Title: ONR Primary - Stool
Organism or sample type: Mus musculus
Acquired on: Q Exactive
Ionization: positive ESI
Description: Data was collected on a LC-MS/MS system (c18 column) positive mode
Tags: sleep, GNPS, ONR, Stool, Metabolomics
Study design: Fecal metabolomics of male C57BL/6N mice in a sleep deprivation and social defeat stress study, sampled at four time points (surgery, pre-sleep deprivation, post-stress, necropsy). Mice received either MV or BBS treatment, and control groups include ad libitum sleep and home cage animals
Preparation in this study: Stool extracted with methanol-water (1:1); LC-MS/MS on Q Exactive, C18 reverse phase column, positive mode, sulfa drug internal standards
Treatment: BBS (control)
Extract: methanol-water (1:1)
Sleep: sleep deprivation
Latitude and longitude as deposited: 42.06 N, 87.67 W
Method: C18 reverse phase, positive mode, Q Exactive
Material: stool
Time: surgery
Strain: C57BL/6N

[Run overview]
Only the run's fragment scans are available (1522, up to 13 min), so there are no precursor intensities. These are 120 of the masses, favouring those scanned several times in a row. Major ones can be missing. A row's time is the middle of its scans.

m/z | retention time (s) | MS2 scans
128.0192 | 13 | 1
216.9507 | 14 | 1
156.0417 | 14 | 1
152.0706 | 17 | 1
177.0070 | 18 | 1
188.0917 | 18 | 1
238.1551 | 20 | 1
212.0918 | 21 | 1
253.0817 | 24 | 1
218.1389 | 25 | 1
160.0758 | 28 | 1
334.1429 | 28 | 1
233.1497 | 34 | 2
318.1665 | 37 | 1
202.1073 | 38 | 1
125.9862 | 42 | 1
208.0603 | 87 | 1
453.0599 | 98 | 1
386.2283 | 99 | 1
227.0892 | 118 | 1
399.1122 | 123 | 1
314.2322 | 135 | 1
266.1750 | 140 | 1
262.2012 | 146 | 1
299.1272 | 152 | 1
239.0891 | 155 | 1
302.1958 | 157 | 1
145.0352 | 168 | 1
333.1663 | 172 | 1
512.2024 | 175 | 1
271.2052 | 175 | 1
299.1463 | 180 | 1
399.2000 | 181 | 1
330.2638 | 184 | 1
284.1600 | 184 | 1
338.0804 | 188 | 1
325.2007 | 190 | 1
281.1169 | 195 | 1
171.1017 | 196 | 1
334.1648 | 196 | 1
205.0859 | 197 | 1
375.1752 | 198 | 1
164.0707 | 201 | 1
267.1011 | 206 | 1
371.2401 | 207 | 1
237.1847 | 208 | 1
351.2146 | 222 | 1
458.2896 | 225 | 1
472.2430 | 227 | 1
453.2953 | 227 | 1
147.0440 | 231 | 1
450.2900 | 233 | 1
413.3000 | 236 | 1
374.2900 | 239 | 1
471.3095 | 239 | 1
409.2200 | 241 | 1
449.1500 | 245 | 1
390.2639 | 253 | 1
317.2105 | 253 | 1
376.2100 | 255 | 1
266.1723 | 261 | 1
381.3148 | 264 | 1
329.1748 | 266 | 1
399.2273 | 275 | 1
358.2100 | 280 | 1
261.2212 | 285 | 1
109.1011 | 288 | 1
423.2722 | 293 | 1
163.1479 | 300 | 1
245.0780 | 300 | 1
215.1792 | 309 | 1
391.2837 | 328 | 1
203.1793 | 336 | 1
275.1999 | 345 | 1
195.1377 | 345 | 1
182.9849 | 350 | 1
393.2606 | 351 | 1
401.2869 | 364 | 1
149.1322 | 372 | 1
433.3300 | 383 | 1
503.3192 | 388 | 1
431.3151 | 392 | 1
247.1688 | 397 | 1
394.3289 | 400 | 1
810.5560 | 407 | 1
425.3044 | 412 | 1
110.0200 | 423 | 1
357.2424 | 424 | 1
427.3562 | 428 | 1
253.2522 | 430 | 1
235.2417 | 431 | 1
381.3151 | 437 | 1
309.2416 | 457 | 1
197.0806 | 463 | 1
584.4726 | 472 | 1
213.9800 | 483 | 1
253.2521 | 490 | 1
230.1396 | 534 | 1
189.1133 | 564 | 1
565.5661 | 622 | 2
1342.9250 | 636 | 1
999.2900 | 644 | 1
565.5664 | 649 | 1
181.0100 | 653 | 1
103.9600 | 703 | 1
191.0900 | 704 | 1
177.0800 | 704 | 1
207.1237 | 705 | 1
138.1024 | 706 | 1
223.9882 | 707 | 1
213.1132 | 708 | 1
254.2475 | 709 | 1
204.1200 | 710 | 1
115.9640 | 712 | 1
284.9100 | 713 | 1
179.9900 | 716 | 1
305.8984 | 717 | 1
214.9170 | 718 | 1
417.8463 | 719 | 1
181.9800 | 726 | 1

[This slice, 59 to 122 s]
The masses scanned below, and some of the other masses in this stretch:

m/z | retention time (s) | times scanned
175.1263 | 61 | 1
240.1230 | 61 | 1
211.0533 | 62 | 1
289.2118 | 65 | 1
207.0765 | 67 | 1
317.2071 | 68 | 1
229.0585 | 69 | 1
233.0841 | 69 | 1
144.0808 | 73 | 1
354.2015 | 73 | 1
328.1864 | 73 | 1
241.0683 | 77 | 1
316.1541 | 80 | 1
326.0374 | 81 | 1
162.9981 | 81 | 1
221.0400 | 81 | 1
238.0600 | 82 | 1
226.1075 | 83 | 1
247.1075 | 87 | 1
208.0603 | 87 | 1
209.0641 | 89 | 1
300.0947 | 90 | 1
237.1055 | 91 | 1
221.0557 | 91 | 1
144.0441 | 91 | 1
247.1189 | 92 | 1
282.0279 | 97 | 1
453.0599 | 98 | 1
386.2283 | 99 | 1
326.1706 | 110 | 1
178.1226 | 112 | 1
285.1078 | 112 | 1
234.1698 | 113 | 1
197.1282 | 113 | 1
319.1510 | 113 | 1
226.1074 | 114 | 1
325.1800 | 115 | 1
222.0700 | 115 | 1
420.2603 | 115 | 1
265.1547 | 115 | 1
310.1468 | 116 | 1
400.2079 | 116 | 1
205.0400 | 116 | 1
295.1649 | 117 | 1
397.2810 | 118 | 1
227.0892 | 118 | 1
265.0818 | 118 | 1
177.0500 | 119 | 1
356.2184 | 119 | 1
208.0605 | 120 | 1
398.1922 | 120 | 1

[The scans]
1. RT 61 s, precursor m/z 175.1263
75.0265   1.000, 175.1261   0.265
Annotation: Tentative composition C8H19N2S+. Confidence 0.80.

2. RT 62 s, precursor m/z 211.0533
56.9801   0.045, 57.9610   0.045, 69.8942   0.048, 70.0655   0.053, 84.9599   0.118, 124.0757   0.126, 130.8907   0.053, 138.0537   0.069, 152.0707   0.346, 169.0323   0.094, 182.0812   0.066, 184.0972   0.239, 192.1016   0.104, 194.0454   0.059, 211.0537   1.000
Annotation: Low-mass fragments fit 152.0707 C8H10NO2+, 124.0757 C7H10NO+, 70.0655 C4H8N+. Commonly read as 70.0655 (proline immonium), though other structures fit. No formula scored well. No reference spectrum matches.

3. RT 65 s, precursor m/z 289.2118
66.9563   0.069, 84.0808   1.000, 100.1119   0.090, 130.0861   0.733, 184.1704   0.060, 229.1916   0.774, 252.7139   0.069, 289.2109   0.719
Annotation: Ion C14H29N2O4+, likely [M+H]+ of C14H28N2O4; structure open. Confidence 0.96. Likely class: Carboxylic acids and derivatives.

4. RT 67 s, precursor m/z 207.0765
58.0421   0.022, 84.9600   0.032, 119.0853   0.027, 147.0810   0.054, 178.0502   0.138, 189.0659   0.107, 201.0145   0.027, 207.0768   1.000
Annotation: Best formula C10H10N2O3 as [M+H]+; not identified further.

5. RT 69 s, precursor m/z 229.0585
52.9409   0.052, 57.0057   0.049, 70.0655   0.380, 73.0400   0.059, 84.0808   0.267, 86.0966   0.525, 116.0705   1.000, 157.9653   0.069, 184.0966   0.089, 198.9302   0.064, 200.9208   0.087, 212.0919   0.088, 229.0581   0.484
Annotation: Comes out with scan 4, and the two masses fit one molecule, C10H10N2O3, as [M+H]+ there and [M+Na]+ here. Going by this scan only: Low-mass fragments fit 116.0705 C5H10NO2+, 73.0400 C2H5N2O+, 70.0655 C4H8N+. Commonly read as 70.0655 (proline immonium), though other structures fit. Formula candidates: C5H14N2O6P+ 0.36. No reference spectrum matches.

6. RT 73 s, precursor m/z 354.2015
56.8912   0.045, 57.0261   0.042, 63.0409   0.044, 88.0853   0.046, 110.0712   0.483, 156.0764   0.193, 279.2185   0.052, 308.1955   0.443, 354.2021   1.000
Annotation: Ion C17H28N3O5+, likely [M+H]+ of C17H27N3O5; structure open. Confidence 0.97. Likely class: Carboxylic acids and derivatives.
Structure candidates for C17H27N3O5 [M+H]+, most likely first:
15% O=C(O)CCCCCCCCCC(=O)NC(Cc1cnc[nH]1)C(=O)O (in silico)
5% CCCCCC1OC(O)CC1n1cnc(CC(NC(C)=O)C(=O)O)c1
80% not listed

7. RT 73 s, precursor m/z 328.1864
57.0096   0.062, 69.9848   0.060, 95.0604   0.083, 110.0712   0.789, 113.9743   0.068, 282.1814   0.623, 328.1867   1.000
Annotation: Tentative composition C15H26N3O5+. Confidence 0.51.

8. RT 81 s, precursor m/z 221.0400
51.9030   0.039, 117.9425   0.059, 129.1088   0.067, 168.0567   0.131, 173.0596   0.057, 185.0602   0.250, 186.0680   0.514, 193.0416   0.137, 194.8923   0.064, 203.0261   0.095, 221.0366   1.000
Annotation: Likely calcium adduct ion: CaC11H14Cl+. Confidence 0.57.

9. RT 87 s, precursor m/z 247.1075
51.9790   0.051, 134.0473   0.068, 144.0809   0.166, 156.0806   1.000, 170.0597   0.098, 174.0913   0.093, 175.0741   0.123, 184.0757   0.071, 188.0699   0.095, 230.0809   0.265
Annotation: Ion C13H15N2O3+, likely [M+H]+ of C13H14N2O3; structure open. Confidence 0.98.
Structure candidates for C13H14N2O3 [M+H]+, most likely first:
36% O=C(O)C1Cc2c([nH]c3ccccc23)C(CO)N1
4% N-Acetyltryptophan, CC(=O)NC(Cc1c[nH]c2ccccc12)C(=O)O
60% not listed

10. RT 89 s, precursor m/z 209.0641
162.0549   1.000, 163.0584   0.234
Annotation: Ion C10H10NO4+, likely [M+H]+ of C10H9NO4; structure open. What was isolated is the M+1 isotope of that ion. Confidence 0.84.

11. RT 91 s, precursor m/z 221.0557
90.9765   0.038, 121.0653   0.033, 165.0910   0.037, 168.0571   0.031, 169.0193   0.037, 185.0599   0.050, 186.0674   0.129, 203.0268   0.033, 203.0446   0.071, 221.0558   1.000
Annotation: Mass differences fit H2O to 203.0446. Low-mass fragments fit 121.0653 C8H9O+. No formula scored well. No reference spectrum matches.

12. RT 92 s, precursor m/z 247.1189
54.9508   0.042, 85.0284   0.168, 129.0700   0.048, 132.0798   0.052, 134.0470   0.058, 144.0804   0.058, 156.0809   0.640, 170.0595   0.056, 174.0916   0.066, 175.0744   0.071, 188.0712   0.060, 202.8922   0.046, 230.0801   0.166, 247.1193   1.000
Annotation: Formula only (level 4): ion C12H15N4O2+; adduct uncertain.

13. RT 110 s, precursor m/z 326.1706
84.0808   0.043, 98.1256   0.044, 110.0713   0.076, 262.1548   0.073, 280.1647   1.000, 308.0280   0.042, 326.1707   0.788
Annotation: Ion C15H24N3O5+, likely [M+H]+ of C15H23N3O5; structure open. Confidence 0.93.
Structure candidates for C15H23N3O5 [M+H]+, most likely first:
15% O=C(O)CCCCCCCC(=O)NC(Cc1cnc[nH]1)C(=O)O (in silico)
85% not listed

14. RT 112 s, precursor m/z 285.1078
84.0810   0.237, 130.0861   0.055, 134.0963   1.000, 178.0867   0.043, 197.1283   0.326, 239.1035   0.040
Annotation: C12H17N2O6+ fits the precursor's mass; [M+H]+ of C12H16N2O6. Structure not assigned.

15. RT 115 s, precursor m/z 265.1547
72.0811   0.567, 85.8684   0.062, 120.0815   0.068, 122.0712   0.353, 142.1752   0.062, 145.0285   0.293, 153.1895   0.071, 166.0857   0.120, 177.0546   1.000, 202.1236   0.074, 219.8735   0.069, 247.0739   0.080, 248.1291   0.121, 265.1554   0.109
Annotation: Mass differences fit NH3 to 248.1291. [M+H]+ of C14H20N2O3, probably Feruloylputrescine, COc1cc(C=CC(=O)NCCCCN)ccc1O. Confidence 0.90. Likely class: Cinnamic acids and derivatives.
Structure candidates for C14H20N2O3 [M+H]+, most likely first:
90% Feruloylputrescine, COc1cc(C=CC(=O)NCCCCN)ccc1O
10% not listed

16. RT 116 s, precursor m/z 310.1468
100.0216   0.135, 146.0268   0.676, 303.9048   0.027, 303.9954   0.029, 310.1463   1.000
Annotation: Tentative composition C16H24NO3S+. Confidence 0.59.
Structure candidates for C16H23NO3S [M+H]+, most likely first:
25% CCC(C)(C)c1ccc(OCC2NC(C(=O)O)CS2)cc1
4% Cc1ccc(C(C)(C)C)c(OCC2NC(C(=O)O)CS2)c1
71% not listed

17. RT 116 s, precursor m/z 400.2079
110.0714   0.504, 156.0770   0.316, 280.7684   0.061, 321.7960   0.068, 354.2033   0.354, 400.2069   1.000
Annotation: Mass differences fit CH2O2 to 354.2033. Tentative composition C18H30N3O7+. Another ion of the same compound would help confirm this. Confidence 0.63.

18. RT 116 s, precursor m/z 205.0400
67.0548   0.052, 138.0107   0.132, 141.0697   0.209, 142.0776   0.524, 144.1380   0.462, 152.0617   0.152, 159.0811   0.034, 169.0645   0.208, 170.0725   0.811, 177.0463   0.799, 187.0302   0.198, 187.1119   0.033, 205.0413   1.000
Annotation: Mass differences fit H2O to 187.0302, CO to 177.0463, HCl to 169.0645. Ion C12H10ClO+, likely [M+H]+ of C12H9ClO; structure open. Confidence 0.87.
Structure candidates for C12H9ClO [M+H]+, most likely first:
6% Oc1ccc(-c2ccc(Cl)cc2)cc1
4% 2-chloro-4-phenylphenol, Oc1ccc(-c2ccccc2)cc1Cl
90% not listed

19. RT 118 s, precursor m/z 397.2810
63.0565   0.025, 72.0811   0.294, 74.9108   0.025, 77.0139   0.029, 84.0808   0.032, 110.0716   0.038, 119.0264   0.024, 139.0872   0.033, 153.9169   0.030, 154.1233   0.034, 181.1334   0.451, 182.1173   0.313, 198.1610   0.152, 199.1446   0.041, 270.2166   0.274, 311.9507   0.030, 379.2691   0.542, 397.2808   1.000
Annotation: Tentative composition C20H37N4O4+. Confidence 0.84.

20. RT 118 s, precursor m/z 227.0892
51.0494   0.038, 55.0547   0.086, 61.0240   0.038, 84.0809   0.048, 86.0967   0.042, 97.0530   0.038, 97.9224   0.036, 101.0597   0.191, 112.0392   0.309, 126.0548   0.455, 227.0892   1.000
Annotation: Low-mass fragments fit 101.0597 C5H9O2+, 84.0809 C5H10N+, 55.0547 C4H7+. No formula scored well. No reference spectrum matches.

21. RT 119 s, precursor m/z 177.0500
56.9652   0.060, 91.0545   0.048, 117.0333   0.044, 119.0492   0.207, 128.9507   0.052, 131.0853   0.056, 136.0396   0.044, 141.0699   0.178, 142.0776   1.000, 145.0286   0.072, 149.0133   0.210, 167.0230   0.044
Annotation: No formula scored well. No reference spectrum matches.

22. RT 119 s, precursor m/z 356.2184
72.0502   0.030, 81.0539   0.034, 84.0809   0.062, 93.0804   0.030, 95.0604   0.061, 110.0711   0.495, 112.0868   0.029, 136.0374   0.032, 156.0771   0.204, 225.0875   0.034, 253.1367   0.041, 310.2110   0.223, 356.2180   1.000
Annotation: Ion C17H30N3O5+, likely [M+H]+ of C17H29N3O5; structure open. Confidence 0.84. Likely class: Carboxylic acids and derivatives.

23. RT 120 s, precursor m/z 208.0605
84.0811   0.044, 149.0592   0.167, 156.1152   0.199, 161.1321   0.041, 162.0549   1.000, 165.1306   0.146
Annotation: Mass differences fit CH2O2 to 162.0549. Ion C10H10NO4+, likely [M+H]+ of C10H9NO4; structure open. Confidence 0.71.
Structure candidates for C10H9NO4 [M+H]+, most likely first:
5% 2-(6-hydroxy-2-oxo-1,3-dihydroindol-3-yl)acetic acid, O=C(O)CC1C(=O)Nc2cc(O)ccc21
4% 2-(5,6-dihydroxy-1H-indol-3-yl)acetic acid, O=C(O)Cc1c[nH]c2cc(O)c(O)cc12
3% JS-1, O=C(O)C1Cc2cc(O)c(O)cc2C=N1
88% not listed

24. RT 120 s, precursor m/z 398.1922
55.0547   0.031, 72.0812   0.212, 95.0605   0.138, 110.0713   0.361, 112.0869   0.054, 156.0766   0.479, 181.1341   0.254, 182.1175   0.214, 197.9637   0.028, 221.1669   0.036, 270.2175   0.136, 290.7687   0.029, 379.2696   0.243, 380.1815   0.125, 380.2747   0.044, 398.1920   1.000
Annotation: Mass differences fit H2O to 380.1815. Ion C18H28N3O7+, likely [M+H]+ of C18H27N3O7; structure open. A better scan would help confirm this. Confidence 0.86.

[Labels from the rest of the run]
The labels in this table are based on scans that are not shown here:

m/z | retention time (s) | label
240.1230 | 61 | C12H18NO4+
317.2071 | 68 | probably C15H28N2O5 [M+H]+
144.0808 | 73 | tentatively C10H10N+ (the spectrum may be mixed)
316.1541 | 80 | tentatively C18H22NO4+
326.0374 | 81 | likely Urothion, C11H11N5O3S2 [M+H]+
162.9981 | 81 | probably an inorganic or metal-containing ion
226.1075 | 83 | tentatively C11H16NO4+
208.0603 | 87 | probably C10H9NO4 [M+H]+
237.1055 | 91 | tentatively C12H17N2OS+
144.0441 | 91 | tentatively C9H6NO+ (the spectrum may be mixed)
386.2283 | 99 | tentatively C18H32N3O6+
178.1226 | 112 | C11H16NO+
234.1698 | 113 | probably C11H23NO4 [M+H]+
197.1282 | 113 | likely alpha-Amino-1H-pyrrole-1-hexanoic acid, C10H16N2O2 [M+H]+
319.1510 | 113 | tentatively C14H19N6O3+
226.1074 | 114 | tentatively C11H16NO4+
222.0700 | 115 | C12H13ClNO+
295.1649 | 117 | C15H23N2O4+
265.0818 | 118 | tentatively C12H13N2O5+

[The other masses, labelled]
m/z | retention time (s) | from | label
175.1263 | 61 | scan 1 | tentatively C8H19N2S+
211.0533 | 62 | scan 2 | not assigned
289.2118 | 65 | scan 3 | probably C14H28N2O4 [M+H]+
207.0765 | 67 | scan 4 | probably C10H10N2O3 [M+H]+
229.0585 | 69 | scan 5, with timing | probably [M+Na]+ of the molecule that gives 207.0765 (C10H10N2O3)
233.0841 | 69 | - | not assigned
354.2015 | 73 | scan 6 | probably C17H27N3O5 [M+H]+
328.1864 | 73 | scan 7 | tentatively C15H26N3O5+
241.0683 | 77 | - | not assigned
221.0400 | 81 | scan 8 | probably a calcium adduct ion
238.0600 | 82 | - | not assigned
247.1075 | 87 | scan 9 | probably C13H14N2O3 [M+H]+
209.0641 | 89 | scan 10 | perhaps an isotope peak of C10H10NO4+
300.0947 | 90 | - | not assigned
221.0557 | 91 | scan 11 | not assigned
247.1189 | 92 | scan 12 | C12H15N4O2+
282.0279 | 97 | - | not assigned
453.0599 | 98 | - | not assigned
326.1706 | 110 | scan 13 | probably C15H23N3O5 [M+H]+
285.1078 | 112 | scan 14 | probably C12H16N2O6 [M+H]+
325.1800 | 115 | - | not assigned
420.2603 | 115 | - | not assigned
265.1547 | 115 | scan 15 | likely Feruloylputrescine, C14H20N2O3 [M+H]+
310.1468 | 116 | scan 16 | tentatively C16H24NO3S+
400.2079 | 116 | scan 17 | tentatively C18H30N3O7+
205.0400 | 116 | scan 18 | probably C12H9ClO [M+H]+
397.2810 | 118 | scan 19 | tentatively C20H37N4O4+
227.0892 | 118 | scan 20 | not assigned
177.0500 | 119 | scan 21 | not assigned
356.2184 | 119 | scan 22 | probably C17H29N3O5 [M+H]+
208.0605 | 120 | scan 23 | probably C10H9NO4 [M+H]+
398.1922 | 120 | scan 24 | probably C18H27N3O7 [M+H]+

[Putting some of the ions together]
- At 67 s, 2 masses probably come from one molecule, C10H10N2O3: 207.0765 [M+H]+ and 229.0585 [M+Na]+.